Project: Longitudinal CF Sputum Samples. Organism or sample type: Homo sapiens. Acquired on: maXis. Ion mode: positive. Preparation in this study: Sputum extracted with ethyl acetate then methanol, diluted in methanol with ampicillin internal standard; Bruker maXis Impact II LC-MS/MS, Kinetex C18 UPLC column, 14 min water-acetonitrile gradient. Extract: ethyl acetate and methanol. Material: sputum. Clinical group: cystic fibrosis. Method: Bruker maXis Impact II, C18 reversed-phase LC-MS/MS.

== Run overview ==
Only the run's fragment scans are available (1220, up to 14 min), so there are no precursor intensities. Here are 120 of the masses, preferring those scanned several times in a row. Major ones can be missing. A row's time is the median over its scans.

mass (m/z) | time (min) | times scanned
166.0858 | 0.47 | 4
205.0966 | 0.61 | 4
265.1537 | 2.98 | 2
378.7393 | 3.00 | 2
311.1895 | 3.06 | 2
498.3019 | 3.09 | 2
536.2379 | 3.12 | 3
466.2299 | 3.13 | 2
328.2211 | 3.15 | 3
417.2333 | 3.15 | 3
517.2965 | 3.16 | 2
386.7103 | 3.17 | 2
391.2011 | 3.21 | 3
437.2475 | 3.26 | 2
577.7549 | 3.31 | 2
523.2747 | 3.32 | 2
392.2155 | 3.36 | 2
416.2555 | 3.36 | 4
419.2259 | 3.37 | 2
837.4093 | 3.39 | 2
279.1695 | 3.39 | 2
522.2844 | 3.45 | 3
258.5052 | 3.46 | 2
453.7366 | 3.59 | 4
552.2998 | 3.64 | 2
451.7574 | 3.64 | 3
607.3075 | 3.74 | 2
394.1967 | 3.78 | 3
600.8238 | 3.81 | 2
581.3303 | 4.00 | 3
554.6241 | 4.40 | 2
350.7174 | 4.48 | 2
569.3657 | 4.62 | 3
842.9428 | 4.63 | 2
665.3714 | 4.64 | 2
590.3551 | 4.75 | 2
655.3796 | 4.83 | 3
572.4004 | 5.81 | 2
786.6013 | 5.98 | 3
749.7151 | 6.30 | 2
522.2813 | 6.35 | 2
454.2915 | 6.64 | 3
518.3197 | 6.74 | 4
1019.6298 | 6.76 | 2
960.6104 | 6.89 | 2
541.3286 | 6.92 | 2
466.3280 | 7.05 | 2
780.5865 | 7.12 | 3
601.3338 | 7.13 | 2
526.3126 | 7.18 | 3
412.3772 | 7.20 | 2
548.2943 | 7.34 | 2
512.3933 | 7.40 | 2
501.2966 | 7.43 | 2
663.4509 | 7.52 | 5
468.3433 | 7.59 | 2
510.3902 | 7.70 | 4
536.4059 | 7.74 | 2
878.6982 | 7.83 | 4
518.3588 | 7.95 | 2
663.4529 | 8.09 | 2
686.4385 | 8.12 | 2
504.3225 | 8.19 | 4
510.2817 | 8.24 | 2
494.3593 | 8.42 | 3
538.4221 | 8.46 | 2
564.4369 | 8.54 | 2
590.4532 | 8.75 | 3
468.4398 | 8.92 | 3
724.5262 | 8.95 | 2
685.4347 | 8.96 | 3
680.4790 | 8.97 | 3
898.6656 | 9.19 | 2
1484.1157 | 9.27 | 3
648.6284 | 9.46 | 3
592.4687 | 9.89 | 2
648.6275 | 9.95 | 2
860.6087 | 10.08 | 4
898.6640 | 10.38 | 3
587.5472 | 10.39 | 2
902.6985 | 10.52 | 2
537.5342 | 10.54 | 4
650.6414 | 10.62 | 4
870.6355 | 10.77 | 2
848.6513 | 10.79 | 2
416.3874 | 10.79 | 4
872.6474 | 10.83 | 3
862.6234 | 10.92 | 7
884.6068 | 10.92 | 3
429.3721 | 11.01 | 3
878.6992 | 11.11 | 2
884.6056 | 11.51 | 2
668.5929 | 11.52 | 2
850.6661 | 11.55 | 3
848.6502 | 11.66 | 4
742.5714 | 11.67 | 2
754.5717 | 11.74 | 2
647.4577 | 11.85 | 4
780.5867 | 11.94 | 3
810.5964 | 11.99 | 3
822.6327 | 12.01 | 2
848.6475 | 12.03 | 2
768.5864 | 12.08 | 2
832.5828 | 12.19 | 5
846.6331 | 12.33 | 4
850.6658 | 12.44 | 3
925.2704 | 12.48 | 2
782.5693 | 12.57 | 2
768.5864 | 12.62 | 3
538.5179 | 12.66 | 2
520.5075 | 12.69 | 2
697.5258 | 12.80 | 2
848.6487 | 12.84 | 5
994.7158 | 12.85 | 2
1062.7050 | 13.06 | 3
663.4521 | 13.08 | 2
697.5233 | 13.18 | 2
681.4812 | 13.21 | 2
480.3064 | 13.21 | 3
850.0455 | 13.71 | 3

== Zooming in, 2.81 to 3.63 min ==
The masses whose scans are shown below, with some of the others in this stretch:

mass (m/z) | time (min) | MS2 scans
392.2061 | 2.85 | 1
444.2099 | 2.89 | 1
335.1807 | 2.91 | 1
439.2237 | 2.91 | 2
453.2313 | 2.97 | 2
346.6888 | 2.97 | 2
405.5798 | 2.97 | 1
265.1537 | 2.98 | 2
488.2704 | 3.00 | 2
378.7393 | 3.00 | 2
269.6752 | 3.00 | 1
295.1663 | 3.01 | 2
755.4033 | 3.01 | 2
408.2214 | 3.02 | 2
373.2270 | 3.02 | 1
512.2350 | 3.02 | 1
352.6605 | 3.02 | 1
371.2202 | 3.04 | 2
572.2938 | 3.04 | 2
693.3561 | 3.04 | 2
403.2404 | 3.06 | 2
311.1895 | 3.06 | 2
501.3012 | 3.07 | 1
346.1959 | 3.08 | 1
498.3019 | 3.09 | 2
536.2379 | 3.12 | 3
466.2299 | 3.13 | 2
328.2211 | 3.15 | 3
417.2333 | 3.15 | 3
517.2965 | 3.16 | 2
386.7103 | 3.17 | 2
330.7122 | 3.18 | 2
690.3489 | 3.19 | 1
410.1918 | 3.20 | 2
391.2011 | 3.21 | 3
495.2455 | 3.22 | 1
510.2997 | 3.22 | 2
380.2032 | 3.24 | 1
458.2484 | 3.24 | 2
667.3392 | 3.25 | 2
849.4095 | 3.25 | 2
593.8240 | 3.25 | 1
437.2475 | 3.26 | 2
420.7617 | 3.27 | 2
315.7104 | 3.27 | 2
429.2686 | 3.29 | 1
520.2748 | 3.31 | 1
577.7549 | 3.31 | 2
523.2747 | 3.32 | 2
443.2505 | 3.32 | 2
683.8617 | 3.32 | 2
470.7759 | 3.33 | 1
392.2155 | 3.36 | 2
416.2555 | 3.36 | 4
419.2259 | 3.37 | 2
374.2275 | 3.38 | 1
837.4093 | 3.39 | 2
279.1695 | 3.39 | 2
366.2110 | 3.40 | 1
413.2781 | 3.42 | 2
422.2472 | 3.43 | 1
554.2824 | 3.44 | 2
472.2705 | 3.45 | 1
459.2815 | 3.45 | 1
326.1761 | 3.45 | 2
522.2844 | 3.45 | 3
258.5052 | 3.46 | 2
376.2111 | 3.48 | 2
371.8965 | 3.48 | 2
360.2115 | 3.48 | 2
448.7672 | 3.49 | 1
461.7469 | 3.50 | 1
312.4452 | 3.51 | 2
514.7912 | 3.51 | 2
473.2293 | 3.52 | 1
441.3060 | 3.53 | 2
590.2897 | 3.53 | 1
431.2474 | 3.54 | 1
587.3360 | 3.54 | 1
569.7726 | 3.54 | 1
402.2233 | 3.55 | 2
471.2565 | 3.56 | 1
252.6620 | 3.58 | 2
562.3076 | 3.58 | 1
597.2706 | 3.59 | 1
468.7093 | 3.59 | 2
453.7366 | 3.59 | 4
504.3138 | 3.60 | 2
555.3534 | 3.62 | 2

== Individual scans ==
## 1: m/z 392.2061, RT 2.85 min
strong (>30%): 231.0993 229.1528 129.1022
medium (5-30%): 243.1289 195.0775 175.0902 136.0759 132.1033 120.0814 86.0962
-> Small ions: 136.0759 C8H10NO+, 129.1022 C6H13N2O+, 86.0962 C5H12N+. Commonly read as 136.0759 (tyrosine immonium), 86.0962 (leucine or isoleucine immonium), though other structures fit.

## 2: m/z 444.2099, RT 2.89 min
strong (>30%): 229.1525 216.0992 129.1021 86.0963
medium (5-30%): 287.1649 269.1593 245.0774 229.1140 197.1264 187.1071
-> Small ions: 129.1021 C6H13N2O+, 86.0963 C5H12N+.

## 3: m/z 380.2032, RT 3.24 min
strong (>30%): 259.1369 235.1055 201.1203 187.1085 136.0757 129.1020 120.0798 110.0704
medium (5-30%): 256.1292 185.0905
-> Small ions: 136.0757 C8H10NO+, 129.1020 C6H13N2O+, 120.0798 C8H10N+, 110.0704 C5H8N3+. Commonly read as 136.0757 (tyrosine immonium), 120.0798 (phenylalanine immonium), 110.0704 (histidine immonium), though other structures fit.

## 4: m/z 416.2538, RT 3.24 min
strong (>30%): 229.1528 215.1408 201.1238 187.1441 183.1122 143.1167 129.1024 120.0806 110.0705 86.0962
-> Small ions: 129.1024 C6H13N2O+, 120.0806 C8H10N+, 110.0705 C5H8N3+, 86.0962 C5H12N+. Commonly read as 120.0806 (phenylalanine immonium), 110.0705 (histidine immonium), 86.0962 (leucine or isoleucine immonium), though other structures fit.

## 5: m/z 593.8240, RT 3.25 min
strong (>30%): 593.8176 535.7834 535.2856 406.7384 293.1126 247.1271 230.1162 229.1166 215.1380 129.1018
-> Small ions: 129.1018 C6H13N2O+.

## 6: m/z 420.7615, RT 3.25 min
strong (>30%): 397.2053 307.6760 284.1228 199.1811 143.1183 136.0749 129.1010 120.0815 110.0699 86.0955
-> Small ions: 86.0955 C5H12N+. Commonly read as 86.0955 (leucine or isoleucine immonium), though other structures fit.

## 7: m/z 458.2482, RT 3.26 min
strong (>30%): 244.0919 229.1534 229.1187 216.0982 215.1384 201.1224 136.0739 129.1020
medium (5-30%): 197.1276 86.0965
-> Small ions: 129.1020 C6H13N2O+, 86.0965 C5H12N+. Commonly read as 86.0965 (leucine or isoleucine immonium), though other structures fit.

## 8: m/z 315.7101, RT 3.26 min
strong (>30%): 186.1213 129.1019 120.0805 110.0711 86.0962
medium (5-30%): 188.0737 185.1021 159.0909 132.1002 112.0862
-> Small ions: 112.0862 C5H10N3+, 86.0962 C5H12N+. Commonly read as 86.0962 (leucine or isoleucine immonium), though other structures fit.

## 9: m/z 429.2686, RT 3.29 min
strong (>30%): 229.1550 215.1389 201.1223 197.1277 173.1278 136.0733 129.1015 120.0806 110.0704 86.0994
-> Ion formula probably C20H37N4O6+. A better scan would help confirm this. Confidence 0.83.
Peak formulas, by exact mass:
  m/z 215.1389 C10H19N2O3+
  m/z 201.1223 C9H17N2O3+
  m/z 197.1277 C10H17N2O2+
  m/z 173.1278 C8H17N2O2+
  m/z 129.1015 C6H13N2O+
  m/z 120.0806 C8H10N+
  m/z 110.0704 C5H8N3+

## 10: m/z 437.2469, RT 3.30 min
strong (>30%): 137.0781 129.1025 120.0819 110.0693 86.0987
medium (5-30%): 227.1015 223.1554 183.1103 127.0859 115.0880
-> Small ions: 129.1025 C6H13N2O+.

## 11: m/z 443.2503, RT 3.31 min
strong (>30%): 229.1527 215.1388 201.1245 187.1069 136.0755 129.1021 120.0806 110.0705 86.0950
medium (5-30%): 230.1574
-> Small ions: 136.0755 C8H10NO+, 129.1021 C6H13N2O+, 120.0806 C8H10N+, 110.0705 C5H8N3+. Commonly read as 136.0755 (tyrosine immonium), 120.0806 (phenylalanine immonium), 110.0705 (histidine immonium), though other structures fit.

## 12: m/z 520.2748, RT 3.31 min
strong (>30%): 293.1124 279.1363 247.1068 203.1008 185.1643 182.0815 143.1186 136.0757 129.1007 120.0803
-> Ion formula probably C25H38N5O7+. A better scan would help confirm this. Confidence 0.74.
Peak formulas, by exact mass:
  m/z 293.1124 C14H17N2O5+
  m/z 279.1363 C19H19O2+
  m/z 247.1068 C13H15N2O3+
  m/z 185.1643 C10H21N2O+
  m/z 182.0815 C9H12NO3+
  m/z 136.0757 C8H10NO+
  m/z 120.0803 C8H10N+

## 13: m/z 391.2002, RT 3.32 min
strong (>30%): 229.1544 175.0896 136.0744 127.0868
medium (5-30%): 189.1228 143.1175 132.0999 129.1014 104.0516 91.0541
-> Small ions: 143.1175 C7H15N2O+, 127.0868 C6H11N2O+, 91.0541 C7H7+. Ranked ion formulas (unconfirmed): C16H31N4O5S+ 0.11.

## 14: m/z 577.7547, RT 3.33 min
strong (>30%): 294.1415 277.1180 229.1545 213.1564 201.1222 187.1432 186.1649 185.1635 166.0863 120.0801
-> Small ions: 166.0863 C9H12NO2+, 120.0801 C8H10N+. Commonly read as 120.0801 (phenylalanine immonium), though other structures fit.

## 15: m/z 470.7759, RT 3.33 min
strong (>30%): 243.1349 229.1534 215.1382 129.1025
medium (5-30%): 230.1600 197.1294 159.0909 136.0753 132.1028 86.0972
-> Small ions: 159.0909 C10H11N2+, 136.0753 C8H10NO+, 129.1025 C6H13N2O+. Commonly read as 159.0909 (tryptophan immonium), 136.0753 (tyrosine immonium), though other structures fit.

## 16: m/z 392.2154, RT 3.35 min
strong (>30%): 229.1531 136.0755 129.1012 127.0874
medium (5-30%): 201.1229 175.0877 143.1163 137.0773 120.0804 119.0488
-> Ion formula probably C20H30N3O5+. A better scan would help confirm this. Confidence 0.65.
Peak formulas, by exact mass:
  m/z 229.1531 C11H21N2O3+ (C9H9NO2 lost)
  m/z 201.1229 C9H17N2O3+ (C11H13NO2 lost)
  m/z 136.0755 C8H10NO+
  m/z 129.1012 C6H13N2O+
  m/z 120.0804 C8H10N+
  m/z 119.0488 C8H7O+

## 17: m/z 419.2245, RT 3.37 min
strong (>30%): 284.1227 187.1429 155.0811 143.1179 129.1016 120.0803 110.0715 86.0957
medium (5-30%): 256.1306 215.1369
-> Small ions: 155.0811 C7H11N2O2+, 143.1179 C7H15N2O+, 120.0803 C8H10N+, 86.0957 C5H12N+. Commonly read as 120.0803 (phenylalanine immonium), 86.0957 (leucine or isoleucine immonium), though other structures fit.

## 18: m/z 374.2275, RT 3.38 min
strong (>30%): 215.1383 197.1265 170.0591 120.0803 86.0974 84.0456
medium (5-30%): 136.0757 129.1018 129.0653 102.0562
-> Ion formula probably C17H32N3O6+.

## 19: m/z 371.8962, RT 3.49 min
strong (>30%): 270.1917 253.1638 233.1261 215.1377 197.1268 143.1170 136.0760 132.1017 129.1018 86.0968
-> Small ions: 132.1017 C6H14NO2+, 129.1018 C6H13N2O+, 86.0968 C5H12N+. Commonly read as 86.0968 (leucine or isoleucine immonium), though other structures fit.

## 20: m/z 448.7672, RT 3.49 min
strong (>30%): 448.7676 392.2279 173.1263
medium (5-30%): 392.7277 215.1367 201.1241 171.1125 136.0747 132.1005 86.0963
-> Small ions: 171.1125 C8H15N2O2+, 86.0963 C5H12N+. Commonly read as 86.0963 (leucine or isoleucine immonium), though other structures fit.

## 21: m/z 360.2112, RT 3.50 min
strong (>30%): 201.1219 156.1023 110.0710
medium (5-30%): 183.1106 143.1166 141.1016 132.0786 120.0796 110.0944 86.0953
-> Likely formula C16H29N3O6 ([M+H]+, ion C16H30N3O6+). A better scan would help confirm this. Confidence 0.73.
Ranked candidates for C16H29N3O6 [M+H]+:
  Asp-Ile-Ile, CCC(C)C(NC(=O)C(NC(=O)C(N)CC(=O)O)C(C)CC)C(=O)O (0.07)
  Asp-Leu-Leu, CC(C)CC(NC(=O)C(CC(C)C)NC(=O)C(N)CC(=O)O)C(=O)O (0.07)
  Asp-Ile-Leu, CCC(C)C(NC(=O)C(N)CC(=O)O)C(=O)NC(CC(C)C)C(=O)O (0.07)
  Leu-Asp-Leu, CC(C)CC(N)C(=O)NC(CC(=O)O)C(=O)NC(CC(C)C)C(=O)O (0.05)
  Asp-Leu-Ile, CCC(C)C(NC(=O)C(CC(C)C)NC(=O)C(N)CC(=O)O)C(=O)O (0.04)
  other (0.70)
Peak formulas, by exact mass:
  m/z 201.1219 C9H17N2O3+ (C7H13NO3 lost)
  m/z 156.1023 C8H14NO2+
  m/z 143.1166 C7H15N2O+
  m/z 141.1016 C7H13N2O+
  m/z 120.0796 C8H10N+
  m/z 110.0710 C5H8N3+
  m/z 86.0953 C5H12N+

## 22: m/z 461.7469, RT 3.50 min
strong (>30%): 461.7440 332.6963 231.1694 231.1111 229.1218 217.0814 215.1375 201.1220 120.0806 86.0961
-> Small ions: 120.0806 C8H10N+, 86.0961 C5H12N+. Commonly read as 120.0806 (phenylalanine immonium), 86.0961 (leucine or isoleucine immonium), though other structures fit.

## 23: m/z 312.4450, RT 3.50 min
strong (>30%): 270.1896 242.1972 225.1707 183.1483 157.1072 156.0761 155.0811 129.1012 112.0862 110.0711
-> Small ions: 112.0862 C5H10N3+.

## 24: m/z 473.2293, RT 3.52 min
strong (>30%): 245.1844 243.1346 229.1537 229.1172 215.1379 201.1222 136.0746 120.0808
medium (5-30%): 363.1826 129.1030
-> Small ions: 120.0808 C8H10N+. Commonly read as 120.0808 (phenylalanine immonium), though other structures fit.

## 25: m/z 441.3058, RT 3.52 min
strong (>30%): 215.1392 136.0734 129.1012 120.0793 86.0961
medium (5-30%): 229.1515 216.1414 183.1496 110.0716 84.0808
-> Ion formula probably C22H41N4O5+. A better scan would help confirm this. Confidence 0.72.
Peak formulas, by exact mass:
  m/z 215.1392 C10H19N2O3+
  m/z 129.1012 C6H13N2O+
  m/z 110.0716 C5H8N3+
  m/z 86.0961 C5H12N+
  m/z 84.0808 C5H10N+

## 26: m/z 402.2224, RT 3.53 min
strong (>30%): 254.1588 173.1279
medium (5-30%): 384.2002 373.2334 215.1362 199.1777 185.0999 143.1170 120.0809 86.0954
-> Ion formula probably C18H32N3O7+. A better scan would help confirm this. Confidence 0.80.
Peak formulas, by exact mass:
  m/z 254.1588 C10H24NO6+ (C8H8N2O lost)
  m/z 173.1279 C8H17N2O2+
  m/z 143.1170 C7H15N2O+
  m/z 120.0809 C8H10N+
  m/z 86.0954 C5H12N+

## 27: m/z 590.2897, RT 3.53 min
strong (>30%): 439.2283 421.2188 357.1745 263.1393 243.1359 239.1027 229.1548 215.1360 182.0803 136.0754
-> Small ions: 136.0754 C8H10NO+. Commonly read as 136.0754 (tyrosine immonium), though other structures fit.

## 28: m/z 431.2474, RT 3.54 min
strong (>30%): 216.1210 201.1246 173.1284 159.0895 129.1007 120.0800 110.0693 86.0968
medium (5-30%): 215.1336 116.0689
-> Small ions: 120.0800 C8H10N+, 86.0968 C5H12N+. Commonly read as 120.0800 (phenylalanine immonium), 86.0968 (leucine or isoleucine immonium), though other structures fit.

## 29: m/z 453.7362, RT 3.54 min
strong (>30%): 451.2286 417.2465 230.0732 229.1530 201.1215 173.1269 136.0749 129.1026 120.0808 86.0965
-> Small ions: 120.0808 C8H10N+, 86.0965 C5H12N+. Commonly read as 120.0808 (phenylalanine immonium), 86.0965 (leucine or isoleucine immonium), though other structures fit.

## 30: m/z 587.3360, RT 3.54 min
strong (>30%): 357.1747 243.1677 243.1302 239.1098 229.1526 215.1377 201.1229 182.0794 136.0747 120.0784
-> Unknown.

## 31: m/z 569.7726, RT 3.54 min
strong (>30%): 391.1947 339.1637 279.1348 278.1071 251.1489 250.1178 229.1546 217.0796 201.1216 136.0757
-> Small ions: 136.0757 C8H10NO+. Commonly read as 136.0757 (tyrosine immonium), though other structures fit.

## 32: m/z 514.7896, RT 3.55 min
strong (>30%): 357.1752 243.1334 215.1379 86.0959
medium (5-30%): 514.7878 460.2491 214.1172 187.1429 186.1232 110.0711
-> Small ions: 86.0959 C5H12N+. Commonly read as 86.0959 (leucine or isoleucine immonium), though other structures fit.

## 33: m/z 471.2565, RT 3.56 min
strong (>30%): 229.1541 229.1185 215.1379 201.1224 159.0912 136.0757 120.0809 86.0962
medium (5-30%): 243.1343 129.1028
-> Small ions: 159.0912 C10H11N2+, 136.0757 C8H10NO+, 120.0809 C8H10N+, 86.0962 C5H12N+. Commonly read as 159.0912 (tryptophan immonium), 136.0757 (tyrosine immonium), 120.0809 (phenylalanine immonium), though other structures fit.

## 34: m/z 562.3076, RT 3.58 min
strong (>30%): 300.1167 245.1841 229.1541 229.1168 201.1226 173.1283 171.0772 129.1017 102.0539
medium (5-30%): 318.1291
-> Ion formula probably C24H44N5O10+. Confidence 0.72.
Peak formulas, by exact mass:
  m/z 318.1291 C12H20N3O7+
  m/z 300.1167 C12H18N3O6+
  m/z 245.1841 C12H25N2O3+
  m/z 229.1541 C11H21N2O3+
  m/z 229.1168 C10H17N2O4+
  m/z 201.1226 C9H17N2O3+
  m/z 173.1283 C8H17N2O2+
  m/z 129.1017 C6H13N2O+
  m/z 102.0539 C4H8NO2+

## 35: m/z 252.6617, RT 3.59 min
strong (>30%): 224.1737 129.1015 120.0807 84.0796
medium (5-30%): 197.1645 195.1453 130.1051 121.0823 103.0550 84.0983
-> Unassigned.

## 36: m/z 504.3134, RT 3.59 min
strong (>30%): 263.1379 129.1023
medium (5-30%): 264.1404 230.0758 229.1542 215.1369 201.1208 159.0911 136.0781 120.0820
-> Small ions: 159.0911 C10H11N2+, 129.1023 C6H13N2O+. Commonly read as 159.0911 (tryptophan immonium), though other structures fit.

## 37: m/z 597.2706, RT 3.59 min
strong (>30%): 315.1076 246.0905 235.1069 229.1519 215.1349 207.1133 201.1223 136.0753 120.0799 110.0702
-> Small ions: 136.0753 C8H10NO+, 120.0799 C8H10N+, 110.0702 C5H8N3+. Commonly read as 136.0753 (tyrosine immonium), 120.0799 (phenylalanine immonium), 110.0702 (histidine immonium), though other structures fit.

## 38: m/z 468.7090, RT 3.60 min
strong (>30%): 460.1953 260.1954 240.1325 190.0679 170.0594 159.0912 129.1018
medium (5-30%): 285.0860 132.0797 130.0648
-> Small ions: 159.0912 C10H11N2+, 132.0797 C9H10N+, 130.0648 C9H8N+, 129.1018 C6H13N2O+. Commonly read as 159.0912 (tryptophan immonium), 130.0648 (indole methylene), though other structures fit.

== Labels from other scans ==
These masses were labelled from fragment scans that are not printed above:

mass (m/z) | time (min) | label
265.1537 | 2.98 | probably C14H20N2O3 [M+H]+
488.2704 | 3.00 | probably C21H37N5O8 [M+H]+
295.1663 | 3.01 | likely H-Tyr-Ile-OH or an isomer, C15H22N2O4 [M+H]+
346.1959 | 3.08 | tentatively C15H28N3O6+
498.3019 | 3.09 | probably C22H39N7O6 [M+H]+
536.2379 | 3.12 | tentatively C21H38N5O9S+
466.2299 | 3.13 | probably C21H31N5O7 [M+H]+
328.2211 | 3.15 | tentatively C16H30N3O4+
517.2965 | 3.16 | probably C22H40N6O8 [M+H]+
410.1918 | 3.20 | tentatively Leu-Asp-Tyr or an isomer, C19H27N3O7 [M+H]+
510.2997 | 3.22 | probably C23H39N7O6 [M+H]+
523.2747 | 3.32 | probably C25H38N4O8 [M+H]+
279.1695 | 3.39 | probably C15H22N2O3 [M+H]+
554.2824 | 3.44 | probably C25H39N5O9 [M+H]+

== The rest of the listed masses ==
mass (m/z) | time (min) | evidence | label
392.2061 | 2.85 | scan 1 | no label
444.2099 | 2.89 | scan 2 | no label
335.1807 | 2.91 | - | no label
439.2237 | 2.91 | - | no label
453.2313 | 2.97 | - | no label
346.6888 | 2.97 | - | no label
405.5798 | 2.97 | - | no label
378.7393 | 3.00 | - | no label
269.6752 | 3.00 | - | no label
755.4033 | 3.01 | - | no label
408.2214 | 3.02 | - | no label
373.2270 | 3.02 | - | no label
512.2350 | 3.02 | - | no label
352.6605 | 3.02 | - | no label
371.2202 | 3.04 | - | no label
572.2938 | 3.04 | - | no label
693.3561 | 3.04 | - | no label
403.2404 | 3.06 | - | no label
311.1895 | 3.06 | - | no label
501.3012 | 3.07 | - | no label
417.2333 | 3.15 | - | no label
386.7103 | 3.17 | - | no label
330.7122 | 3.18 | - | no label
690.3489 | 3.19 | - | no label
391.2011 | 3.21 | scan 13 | no label
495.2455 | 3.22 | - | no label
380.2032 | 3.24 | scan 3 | no label
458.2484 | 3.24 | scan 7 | no label
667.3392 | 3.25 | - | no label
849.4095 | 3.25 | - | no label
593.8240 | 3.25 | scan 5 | no label
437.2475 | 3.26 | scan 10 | no label
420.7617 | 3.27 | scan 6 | no label
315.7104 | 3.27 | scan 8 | no label
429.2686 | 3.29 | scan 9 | tentatively C20H37N4O6+
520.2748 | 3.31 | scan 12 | tentatively C25H38N5O7+
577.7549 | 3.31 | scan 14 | no label
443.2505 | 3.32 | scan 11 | no label
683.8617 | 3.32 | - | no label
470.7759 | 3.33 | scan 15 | no label
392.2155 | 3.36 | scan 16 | tentatively C20H30N3O5+
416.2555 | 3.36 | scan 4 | no label
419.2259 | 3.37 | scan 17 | no label
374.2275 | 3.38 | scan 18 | tentatively C17H32N3O6+
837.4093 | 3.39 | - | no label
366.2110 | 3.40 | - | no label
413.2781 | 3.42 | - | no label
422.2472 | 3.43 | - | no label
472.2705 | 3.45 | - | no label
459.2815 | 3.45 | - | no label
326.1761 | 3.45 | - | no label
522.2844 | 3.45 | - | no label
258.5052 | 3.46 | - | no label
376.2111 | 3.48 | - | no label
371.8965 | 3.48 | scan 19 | no label
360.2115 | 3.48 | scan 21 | probably C16H29N3O6 [M+H]+
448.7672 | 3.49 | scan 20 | no label
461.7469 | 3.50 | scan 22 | no label
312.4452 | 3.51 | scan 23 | no label
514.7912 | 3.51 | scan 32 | no label
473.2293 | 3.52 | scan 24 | no label
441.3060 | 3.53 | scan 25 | tentatively C22H41N4O5+
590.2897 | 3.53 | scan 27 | no label
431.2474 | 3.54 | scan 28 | no label
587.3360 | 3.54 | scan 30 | no label
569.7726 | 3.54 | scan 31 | no label
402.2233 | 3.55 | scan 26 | tentatively C18H32N3O7+
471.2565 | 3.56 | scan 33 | no label
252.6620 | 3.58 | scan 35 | no label
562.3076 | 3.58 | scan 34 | tentatively C24H44N5O10+
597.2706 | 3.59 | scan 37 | no label
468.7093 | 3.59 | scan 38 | no label
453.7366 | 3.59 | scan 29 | no label
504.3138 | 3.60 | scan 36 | no label
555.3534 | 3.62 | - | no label